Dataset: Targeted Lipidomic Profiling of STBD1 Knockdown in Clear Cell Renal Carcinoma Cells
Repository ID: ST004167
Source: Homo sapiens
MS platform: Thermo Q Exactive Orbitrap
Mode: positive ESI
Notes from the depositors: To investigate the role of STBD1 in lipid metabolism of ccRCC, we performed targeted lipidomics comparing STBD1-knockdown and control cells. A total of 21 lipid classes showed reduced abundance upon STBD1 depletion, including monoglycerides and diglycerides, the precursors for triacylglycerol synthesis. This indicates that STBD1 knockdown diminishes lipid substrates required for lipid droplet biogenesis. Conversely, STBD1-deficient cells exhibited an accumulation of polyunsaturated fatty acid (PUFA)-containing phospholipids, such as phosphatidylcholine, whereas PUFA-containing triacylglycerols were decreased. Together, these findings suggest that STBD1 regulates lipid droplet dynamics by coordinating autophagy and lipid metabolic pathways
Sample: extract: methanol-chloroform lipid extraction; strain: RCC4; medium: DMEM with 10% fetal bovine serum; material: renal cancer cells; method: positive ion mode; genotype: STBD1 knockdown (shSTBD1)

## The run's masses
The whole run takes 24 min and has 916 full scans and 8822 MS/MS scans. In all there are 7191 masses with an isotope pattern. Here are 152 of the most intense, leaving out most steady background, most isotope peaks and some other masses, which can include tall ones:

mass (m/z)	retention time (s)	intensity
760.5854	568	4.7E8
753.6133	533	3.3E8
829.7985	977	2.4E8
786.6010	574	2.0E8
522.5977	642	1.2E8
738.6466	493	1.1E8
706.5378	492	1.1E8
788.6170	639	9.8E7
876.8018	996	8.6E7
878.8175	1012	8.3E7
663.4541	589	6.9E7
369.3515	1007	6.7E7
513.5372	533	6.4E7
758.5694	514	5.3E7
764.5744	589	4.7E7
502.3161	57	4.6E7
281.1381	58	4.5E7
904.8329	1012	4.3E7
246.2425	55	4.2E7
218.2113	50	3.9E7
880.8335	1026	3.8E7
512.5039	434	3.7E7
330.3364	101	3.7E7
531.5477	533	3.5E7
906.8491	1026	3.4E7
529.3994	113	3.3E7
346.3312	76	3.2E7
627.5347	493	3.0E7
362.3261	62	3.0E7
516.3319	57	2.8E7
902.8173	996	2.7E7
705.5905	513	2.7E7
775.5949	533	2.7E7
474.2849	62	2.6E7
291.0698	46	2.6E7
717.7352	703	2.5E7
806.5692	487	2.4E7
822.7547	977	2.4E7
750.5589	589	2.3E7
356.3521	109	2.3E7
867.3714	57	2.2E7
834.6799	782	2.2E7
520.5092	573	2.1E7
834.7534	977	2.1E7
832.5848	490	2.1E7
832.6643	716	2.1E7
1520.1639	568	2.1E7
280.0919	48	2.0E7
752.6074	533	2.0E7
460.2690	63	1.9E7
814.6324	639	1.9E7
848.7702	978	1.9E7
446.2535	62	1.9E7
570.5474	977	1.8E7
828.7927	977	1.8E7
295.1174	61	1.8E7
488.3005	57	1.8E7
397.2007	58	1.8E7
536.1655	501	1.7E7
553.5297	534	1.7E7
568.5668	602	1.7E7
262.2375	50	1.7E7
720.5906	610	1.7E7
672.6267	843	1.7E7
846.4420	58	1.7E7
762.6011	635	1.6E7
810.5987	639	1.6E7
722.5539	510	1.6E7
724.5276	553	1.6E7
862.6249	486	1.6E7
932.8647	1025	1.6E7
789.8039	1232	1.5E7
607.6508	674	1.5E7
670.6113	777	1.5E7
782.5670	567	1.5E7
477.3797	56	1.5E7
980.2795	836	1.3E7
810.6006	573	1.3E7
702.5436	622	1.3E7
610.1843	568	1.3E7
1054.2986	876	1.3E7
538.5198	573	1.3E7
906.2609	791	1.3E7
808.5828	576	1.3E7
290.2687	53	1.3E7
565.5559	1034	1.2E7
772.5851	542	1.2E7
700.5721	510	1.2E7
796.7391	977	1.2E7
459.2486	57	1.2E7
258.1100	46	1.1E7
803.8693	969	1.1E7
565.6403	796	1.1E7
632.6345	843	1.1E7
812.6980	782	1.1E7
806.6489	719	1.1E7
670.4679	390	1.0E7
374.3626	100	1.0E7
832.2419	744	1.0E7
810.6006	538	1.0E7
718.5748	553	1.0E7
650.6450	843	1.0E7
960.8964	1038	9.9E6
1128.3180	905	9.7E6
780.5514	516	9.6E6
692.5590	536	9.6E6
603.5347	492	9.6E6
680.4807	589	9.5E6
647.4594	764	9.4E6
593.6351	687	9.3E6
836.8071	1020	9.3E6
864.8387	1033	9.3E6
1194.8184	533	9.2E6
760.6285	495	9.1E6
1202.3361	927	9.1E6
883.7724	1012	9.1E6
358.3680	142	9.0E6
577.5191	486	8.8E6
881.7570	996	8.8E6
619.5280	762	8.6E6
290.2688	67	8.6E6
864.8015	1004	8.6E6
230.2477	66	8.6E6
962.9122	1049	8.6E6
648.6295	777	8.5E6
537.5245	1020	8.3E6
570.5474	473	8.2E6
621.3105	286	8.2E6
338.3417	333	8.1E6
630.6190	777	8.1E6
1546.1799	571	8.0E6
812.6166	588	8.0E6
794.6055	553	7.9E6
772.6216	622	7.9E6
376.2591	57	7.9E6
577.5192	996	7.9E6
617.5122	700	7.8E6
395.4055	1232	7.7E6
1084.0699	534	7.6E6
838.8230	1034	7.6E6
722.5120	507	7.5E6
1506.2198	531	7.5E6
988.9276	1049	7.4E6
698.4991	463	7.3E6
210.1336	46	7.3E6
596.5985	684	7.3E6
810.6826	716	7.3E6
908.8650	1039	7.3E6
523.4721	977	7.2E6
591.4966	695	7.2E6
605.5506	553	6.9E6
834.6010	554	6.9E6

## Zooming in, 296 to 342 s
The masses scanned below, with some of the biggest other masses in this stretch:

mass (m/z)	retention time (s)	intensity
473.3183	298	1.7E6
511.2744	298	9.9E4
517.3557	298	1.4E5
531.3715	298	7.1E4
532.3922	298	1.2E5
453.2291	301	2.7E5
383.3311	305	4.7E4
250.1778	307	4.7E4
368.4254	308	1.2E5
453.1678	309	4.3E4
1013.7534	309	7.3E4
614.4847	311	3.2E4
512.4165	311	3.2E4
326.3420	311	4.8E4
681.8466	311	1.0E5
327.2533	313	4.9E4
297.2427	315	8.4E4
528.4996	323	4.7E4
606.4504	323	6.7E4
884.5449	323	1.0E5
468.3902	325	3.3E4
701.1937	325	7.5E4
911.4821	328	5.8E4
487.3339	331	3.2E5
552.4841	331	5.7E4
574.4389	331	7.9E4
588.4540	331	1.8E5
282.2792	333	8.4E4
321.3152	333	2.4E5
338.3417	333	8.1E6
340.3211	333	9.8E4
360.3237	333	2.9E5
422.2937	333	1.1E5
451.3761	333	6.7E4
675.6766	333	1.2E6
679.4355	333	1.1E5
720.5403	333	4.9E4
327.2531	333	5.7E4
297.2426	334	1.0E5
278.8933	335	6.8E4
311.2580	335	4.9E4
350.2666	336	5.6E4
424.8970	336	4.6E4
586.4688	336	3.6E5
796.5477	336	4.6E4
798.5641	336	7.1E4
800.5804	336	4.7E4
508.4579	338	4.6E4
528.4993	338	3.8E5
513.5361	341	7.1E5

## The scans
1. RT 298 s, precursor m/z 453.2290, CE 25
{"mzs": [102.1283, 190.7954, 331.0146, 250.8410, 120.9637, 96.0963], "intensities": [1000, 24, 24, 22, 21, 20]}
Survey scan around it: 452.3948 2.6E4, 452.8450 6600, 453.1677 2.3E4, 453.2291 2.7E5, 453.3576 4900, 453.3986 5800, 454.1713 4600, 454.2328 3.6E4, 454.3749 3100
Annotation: Ranked ion formulas (unconfirmed): C28H29N4O2+ 0.22. Fragments with one fitting formula: 102.1283 C6H16N+.

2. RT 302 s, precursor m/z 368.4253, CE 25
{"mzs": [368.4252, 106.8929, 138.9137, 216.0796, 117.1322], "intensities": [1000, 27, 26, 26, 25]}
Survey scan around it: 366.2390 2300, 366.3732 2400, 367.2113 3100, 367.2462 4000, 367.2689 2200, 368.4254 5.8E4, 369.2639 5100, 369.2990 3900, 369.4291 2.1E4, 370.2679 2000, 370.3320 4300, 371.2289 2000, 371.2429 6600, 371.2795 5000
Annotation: Best ion formula, uncertain: C25H54N+.

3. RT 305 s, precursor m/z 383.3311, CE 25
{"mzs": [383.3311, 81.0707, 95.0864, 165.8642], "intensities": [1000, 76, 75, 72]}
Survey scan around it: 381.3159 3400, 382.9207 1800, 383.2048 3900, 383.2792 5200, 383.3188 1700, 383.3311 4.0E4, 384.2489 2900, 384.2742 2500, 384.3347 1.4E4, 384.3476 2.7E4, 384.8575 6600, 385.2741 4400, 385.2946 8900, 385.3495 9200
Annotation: The ion is C27H43O+.
Fragment ions: 81.0707 = C6H9+; 95.0864 = C7H11+; 383.3311 = C27H43O+ precursor
Structure candidates, most likely first: 3,5-cholestadien-7-one, CC(C)CCCC(C)C1CCC2C3C(=O)C=C4C=CCCC4(C)C3CCC12C as [M+H]+: 0.42; CC(C)CCCC(C)C1CCC2C3C(C=O)=C4C=CCCC4(C)C3CCC12C as [M+H]+: 0.10; cholestan-6-oxo-3,5-diol (LMST01010126), CC(C)CCCC(C)C1CCC2C3CC(=O)C4(O)CC(O)CCC4(C)C3CCC12C as [M+H-2H2O]+: 0.04; other: 0.44

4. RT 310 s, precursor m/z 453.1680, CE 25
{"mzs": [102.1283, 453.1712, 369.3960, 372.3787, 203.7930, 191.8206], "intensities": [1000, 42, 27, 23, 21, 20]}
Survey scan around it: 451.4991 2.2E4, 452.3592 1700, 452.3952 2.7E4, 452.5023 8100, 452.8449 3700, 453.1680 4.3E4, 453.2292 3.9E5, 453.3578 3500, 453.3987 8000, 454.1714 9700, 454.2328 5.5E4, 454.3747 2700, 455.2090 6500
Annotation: Best ion formula, uncertain: C24H30KO6+. This ion alone may not settle the call. Some main peaks are unassigned, so the spectrum may be mixed. The spectrum may be mixed.

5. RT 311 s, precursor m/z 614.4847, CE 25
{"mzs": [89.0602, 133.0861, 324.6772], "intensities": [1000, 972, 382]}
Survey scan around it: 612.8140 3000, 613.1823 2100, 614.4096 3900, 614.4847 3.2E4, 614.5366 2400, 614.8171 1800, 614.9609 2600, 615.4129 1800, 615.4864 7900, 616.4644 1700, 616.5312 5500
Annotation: Tentatively CCCCCCCCCCCCCOCCOCCOCCOCCOCCOCCOCCOCCOCCO or a related isomer (C31H64O10, [M+NH4]+).
Fragment ions: 89.0602 = C4H9O2+; 133.0861 = C6H13O3+
Structure candidates for C31H64O10 [M+NH4]+, most likely first: CCCCCCCCCCCCCOCCOCCOCCOCCOCCOCCOCCOCCOCCO: 0.35; other: 0.65

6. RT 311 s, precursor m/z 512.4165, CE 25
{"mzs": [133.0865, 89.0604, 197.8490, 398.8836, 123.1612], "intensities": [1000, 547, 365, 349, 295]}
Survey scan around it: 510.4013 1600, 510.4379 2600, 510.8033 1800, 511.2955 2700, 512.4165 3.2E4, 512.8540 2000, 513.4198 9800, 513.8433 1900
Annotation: Tentatively Dodecylheptaglycol, CCCCCCCCCCCCOCCOCCOCCOCCOCCOCCOCCO or a related isomer (C26H54O8, [M+NH4]+).
Fragment ions: 89.0604 = C4H9O2+; 133.0865 = C6H13O3+
Structure candidates for C26H54O8 [M+NH4]+, most likely first: Dodecylheptaglycol, CCCCCCCCCCCCOCCOCCOCCOCCOCCOCCOCCO: 0.42; CCCCCCOCCOCCOCCOCCOCCOCCOCCOCCCCCC: 0.09; CCCCCCCOCCOCCOCCOCCOCCOCCOCCOCCCCC: 0.07; other: 0.42

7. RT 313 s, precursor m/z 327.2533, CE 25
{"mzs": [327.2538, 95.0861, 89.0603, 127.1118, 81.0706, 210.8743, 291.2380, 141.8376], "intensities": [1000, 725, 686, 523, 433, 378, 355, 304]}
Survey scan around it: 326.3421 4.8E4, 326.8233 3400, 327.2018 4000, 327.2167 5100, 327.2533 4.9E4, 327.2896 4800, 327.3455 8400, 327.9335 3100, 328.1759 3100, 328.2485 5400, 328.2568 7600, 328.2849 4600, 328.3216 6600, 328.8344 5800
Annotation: Best ion formula, uncertain: C19H35O4+.
Fragment ions: 81.0706 = C6H9+; 95.0861 = C7H11+; 127.1118 = C8H15O+; 327.2538 = C19H35O4+ precursor
Structure candidates, most likely first: 1,2-dihydroxyheptadec-16-yn-4-yl acetate, C#CCCCCCCCCCCCC(CC(O)CO)OC(C)=O as [M+H]+: 0.11; bempedoic acid, CC(C)(CCCCCC(O)CCCCCC(C)(C)C(=O)O)C(=O)O as [M+H-H2O]+: 0.06; Avocadyne Acetate, C#CCCCCCCCCCCCC(O)CC(O)COC(C)=O as [M+H]+: 0.04; Avocadyne 2-acetate, C#CCCCCCCCCCCCC(O)CC(CO)OC(C)=O as [M+H]+: 0.04; other: 0.75

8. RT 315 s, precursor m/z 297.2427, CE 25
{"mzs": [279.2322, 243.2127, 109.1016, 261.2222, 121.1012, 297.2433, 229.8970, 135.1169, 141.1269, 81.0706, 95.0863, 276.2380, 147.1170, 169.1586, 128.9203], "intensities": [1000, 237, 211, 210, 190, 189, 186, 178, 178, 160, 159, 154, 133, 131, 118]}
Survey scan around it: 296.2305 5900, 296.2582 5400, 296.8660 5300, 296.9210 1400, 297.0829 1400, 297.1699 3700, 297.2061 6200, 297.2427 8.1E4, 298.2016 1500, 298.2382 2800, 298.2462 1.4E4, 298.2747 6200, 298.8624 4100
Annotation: The ion is C18H33O3+.

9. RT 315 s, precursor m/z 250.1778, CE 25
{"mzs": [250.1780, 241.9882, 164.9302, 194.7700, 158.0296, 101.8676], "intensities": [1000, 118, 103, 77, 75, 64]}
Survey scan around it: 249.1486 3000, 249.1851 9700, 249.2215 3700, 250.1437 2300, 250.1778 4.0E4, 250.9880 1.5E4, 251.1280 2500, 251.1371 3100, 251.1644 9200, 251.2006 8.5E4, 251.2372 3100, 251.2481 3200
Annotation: The ion is C13H25NNaO2+. This ion alone may not settle the call.

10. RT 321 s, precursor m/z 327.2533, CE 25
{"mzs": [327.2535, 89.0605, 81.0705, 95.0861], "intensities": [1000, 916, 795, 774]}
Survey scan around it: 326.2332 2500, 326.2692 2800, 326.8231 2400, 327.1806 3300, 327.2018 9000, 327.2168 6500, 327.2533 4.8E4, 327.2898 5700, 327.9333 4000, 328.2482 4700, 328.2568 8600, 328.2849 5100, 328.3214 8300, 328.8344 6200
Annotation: The ion is C19H35O4+.
Fragment ions: 81.0705 = C6H9+; 95.0861 = C7H11+; 327.2535 = C19H35O4+ precursor
Structure candidates, most likely first: bempedoic acid, CC(C)(CCCCCC(O)CCCCCC(C)(C)C(=O)O)C(=O)O as [M+H-H2O]+: 0.27; 1,2-dihydroxyheptadec-16-yn-4-yl acetate, C#CCCCCCCCCCCCC(CC(O)CO)OC(C)=O as [M+H]+: 0.05; Avocadyne Acetate, C#CCCCCCCCCCCCC(O)CC(O)COC(C)=O as [M+H]+: 0.05; Avocadyne 2-acetate, C#CCCCCCCCCCCCC(O)CC(CO)OC(C)=O as [M+H]+: 0.04; other: 0.59

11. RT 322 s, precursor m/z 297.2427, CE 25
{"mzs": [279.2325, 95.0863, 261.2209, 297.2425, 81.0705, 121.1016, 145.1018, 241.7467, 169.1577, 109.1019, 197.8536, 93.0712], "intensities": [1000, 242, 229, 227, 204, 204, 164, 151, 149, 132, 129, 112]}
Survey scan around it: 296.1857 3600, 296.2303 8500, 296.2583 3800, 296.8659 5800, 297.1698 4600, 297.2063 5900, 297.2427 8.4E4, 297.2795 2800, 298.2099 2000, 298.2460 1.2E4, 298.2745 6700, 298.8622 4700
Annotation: The ion is C18H33O3+.
Fragment ions: 81.0705 = C6H9+; 93.0712 = C7H9+; 95.0863 = C7H11+; 109.1019 = C8H13+; 121.1016 = C9H13+; 145.1018 = C11H13+; 279.2325 = C18H31O2+ loss of H2O; 297.2425 = C18H33O3+ precursor

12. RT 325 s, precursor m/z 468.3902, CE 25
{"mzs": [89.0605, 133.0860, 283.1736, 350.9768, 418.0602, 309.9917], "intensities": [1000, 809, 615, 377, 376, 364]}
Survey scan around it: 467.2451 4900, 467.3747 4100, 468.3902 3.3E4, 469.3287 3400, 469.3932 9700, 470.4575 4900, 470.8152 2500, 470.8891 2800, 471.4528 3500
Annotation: Best ion formula, uncertain: C24H54NO7+. The call may need more than this one scan.
Structure candidates for C24H50O7 [M+NH4]+, most likely first: CCCCCCCCCCOCC(C)OCC(C)OCCOCCOCCOCCO (in silico): 0.11; other: 0.89

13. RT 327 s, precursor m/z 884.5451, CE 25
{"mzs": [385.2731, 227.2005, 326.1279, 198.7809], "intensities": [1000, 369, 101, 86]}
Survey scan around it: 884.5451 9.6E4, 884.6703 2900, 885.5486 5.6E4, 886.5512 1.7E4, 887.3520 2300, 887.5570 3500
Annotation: Best ion formula, uncertain: C50H79NO10P+.
Fragment ions: 385.2731 = C18H42O6P+

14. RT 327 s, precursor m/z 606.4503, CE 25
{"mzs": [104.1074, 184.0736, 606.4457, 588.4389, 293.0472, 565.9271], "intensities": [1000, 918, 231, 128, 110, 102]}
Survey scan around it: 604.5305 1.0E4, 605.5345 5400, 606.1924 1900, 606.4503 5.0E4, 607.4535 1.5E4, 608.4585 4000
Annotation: Level 3: LPC 24:1 | C32H64NO7P | [M+H]+.
Fragment ions: 104.1074 = C5H14NO+; 184.0736 = C5H15NO4P+; 606.4457 = C32H65NO7P+ precursor

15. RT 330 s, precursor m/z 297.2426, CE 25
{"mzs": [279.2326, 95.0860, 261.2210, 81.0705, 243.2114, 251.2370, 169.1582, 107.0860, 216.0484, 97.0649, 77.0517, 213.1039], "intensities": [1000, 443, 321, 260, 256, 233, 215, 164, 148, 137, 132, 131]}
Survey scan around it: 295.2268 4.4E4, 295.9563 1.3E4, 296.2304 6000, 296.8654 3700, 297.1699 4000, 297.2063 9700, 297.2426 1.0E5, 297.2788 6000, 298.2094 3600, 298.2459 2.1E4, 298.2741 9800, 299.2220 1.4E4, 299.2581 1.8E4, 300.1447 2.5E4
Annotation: The ion is C18H33O3+.
Fragment ions: 81.0705 = C6H9+; 95.0860 = C7H11+; 97.0649 = C6H9O+; 107.0860 = C8H11+; 243.2114 = C18H27+ loss of 3 H2O; 279.2326 = C18H31O2+ loss of H2O

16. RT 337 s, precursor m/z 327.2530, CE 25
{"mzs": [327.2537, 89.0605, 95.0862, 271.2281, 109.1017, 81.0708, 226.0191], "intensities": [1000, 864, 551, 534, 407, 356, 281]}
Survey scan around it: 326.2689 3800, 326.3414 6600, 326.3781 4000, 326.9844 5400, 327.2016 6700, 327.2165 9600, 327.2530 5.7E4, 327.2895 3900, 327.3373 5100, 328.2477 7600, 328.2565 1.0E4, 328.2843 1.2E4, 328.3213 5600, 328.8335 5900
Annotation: The ion is C19H35O4+.
Fragment ions: 81.0708 = C6H9+; 95.0862 = C7H11+; 109.1017 = C8H13+; 271.2281 = C16H31O3+ loss of C3H4O; 327.2537 = C19H35O4+ precursor

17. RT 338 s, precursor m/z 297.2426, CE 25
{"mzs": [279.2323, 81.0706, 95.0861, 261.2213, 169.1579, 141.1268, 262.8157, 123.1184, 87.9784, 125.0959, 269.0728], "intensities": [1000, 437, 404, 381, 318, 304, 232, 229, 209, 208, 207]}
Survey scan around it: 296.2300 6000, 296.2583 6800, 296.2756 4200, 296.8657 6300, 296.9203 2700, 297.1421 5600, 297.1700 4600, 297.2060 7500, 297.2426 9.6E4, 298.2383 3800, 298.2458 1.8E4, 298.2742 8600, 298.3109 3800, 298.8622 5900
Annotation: Likely formula C18H32O3 ([M+H]+, ion C18H33O3+).
Fragment ions: 81.0706 = C6H9+; 95.0861 = C7H11+; 123.1184 = C9H15+; 125.0959 = C8H13O+; 279.2323 = C18H31O2+ loss of H2O

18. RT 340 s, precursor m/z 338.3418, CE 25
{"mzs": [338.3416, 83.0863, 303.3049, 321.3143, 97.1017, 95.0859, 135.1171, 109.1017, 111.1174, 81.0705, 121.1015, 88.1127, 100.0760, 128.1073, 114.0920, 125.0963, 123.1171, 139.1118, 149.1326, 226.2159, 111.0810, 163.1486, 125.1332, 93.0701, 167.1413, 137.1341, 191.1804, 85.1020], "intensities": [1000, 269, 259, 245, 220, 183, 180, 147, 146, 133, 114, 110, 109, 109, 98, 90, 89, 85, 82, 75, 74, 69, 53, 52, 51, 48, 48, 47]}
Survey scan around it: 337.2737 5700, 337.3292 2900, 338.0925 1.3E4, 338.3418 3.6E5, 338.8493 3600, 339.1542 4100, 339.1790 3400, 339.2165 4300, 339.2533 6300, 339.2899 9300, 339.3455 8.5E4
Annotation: Likely formula C22H43NO ([M+H]+, ion C22H44NO+).
Fragment ions: 81.0705 = C6H9+; 83.0863 = C6H11+; 85.1020 = C6H13+; 88.1127 = C5H14N+; 93.0701 = C7H9+; 95.0859 = C7H11+; 97.1017 = C7H13+; 100.0760 = C5H10NO+; 109.1017 = C8H13+; 111.0810 = C7H11O+; 111.1174 = C8H15+; 114.0920 = C6H12NO+; 121.1015 = C9H13+; 123.1171 = C9H15+; 125.0963 = C8H13O+; 125.1332 = C9H17+; 128.1073 = C7H14NO+; 135.1171 = C10H15+; 137.1341 = C10H17+; 139.1118 = C9H15O+; 149.1326 = C11H17+; 163.1486 = C12H19+; 338.3416 = C22H44NO+ precursor

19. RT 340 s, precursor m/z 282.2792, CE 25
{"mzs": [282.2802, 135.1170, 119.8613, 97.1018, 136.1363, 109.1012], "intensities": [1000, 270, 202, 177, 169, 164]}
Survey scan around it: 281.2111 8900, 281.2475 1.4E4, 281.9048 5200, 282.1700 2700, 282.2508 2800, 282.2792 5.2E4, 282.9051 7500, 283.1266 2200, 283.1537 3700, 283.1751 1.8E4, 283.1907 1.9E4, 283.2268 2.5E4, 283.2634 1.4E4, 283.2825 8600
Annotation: The ion is C18H36NO+.
Fragment ions: 97.1018 = C7H13+; 109.1012 = C8H13+; 135.1170 = C10H15+; 282.2802 = C18H36NO+ precursor

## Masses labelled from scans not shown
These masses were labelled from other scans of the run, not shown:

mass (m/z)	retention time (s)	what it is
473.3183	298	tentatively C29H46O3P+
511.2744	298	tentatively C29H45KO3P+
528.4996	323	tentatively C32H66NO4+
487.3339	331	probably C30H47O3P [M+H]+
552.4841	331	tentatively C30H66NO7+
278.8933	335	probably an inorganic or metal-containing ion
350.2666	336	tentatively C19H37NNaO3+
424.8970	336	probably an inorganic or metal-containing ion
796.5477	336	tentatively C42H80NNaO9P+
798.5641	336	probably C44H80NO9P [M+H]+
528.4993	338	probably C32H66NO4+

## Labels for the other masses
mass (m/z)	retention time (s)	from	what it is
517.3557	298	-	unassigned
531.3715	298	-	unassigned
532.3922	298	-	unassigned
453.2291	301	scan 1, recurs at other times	unassigned (perhaps background, or a peak's tail)
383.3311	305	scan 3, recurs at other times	C27H43O+ (perhaps background, or a peak's tail)
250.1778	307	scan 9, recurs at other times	probably C13H25NNaO2+ (perhaps background, or a peak's tail)
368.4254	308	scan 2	tentatively C25H54N+
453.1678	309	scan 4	tentatively C24H30KO6+ (the spectrum may be mixed)
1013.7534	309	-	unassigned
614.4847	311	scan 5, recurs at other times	tentatively CCCCCCCCCCCCCOCCOCCOCCOCCOCCOCCOCCOCCOCCO or an isomer, C31H64O10 [M+NH4]+, usually a lab contaminant (perhaps background, or a peak's tail)
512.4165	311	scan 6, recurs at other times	tentatively Dodecylheptaglycol or an isomer, C26H54O8 [M+NH4]+, usually a lab contaminant (perhaps background, or a peak's tail)
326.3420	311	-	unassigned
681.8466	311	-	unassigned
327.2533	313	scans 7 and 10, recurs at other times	tentatively C19H35O4+ (perhaps background, or a peak's tail)
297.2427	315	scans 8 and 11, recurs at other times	probably C18H33O3+ (perhaps background, or a peak's tail)
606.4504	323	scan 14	LPC 24:1, C32H64NO7P [M+H]+
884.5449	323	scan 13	tentatively C50H79NO10P+
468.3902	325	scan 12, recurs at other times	tentatively C24H54NO7+ (perhaps background, or a peak's tail)
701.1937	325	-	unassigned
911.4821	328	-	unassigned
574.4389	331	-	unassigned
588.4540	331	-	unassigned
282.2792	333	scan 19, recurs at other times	C18H36NO+ (perhaps background, or a peak's tail)
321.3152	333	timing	probably [M+H-NH3]+ of the molecule that gives 338.3417 (C22H43NO)
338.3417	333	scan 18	probably C22H43NO [M+H]+
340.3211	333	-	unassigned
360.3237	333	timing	probably [M+Na]+ of the molecule that gives 338.3417 (C22H43NO)
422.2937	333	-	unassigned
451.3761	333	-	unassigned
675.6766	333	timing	probably [2M+H]+ of the molecule that gives 338.3417 (C22H43NO)
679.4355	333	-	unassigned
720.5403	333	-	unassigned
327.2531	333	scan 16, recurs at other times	C19H35O4+ (perhaps background, or a peak's tail)
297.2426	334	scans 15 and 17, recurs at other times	probably C18H32O3 [M+H]+ (perhaps background, or a peak's tail)
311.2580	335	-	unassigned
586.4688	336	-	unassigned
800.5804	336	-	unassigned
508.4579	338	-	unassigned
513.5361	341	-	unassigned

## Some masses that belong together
- At 333 s, 4 masses probably come from one molecule, C22H43NO: 338.3417 [M+H]+, 360.3237 [M+Na]+, 675.6766 [2M+H]+ and 321.3152 [M+H-NH3]+.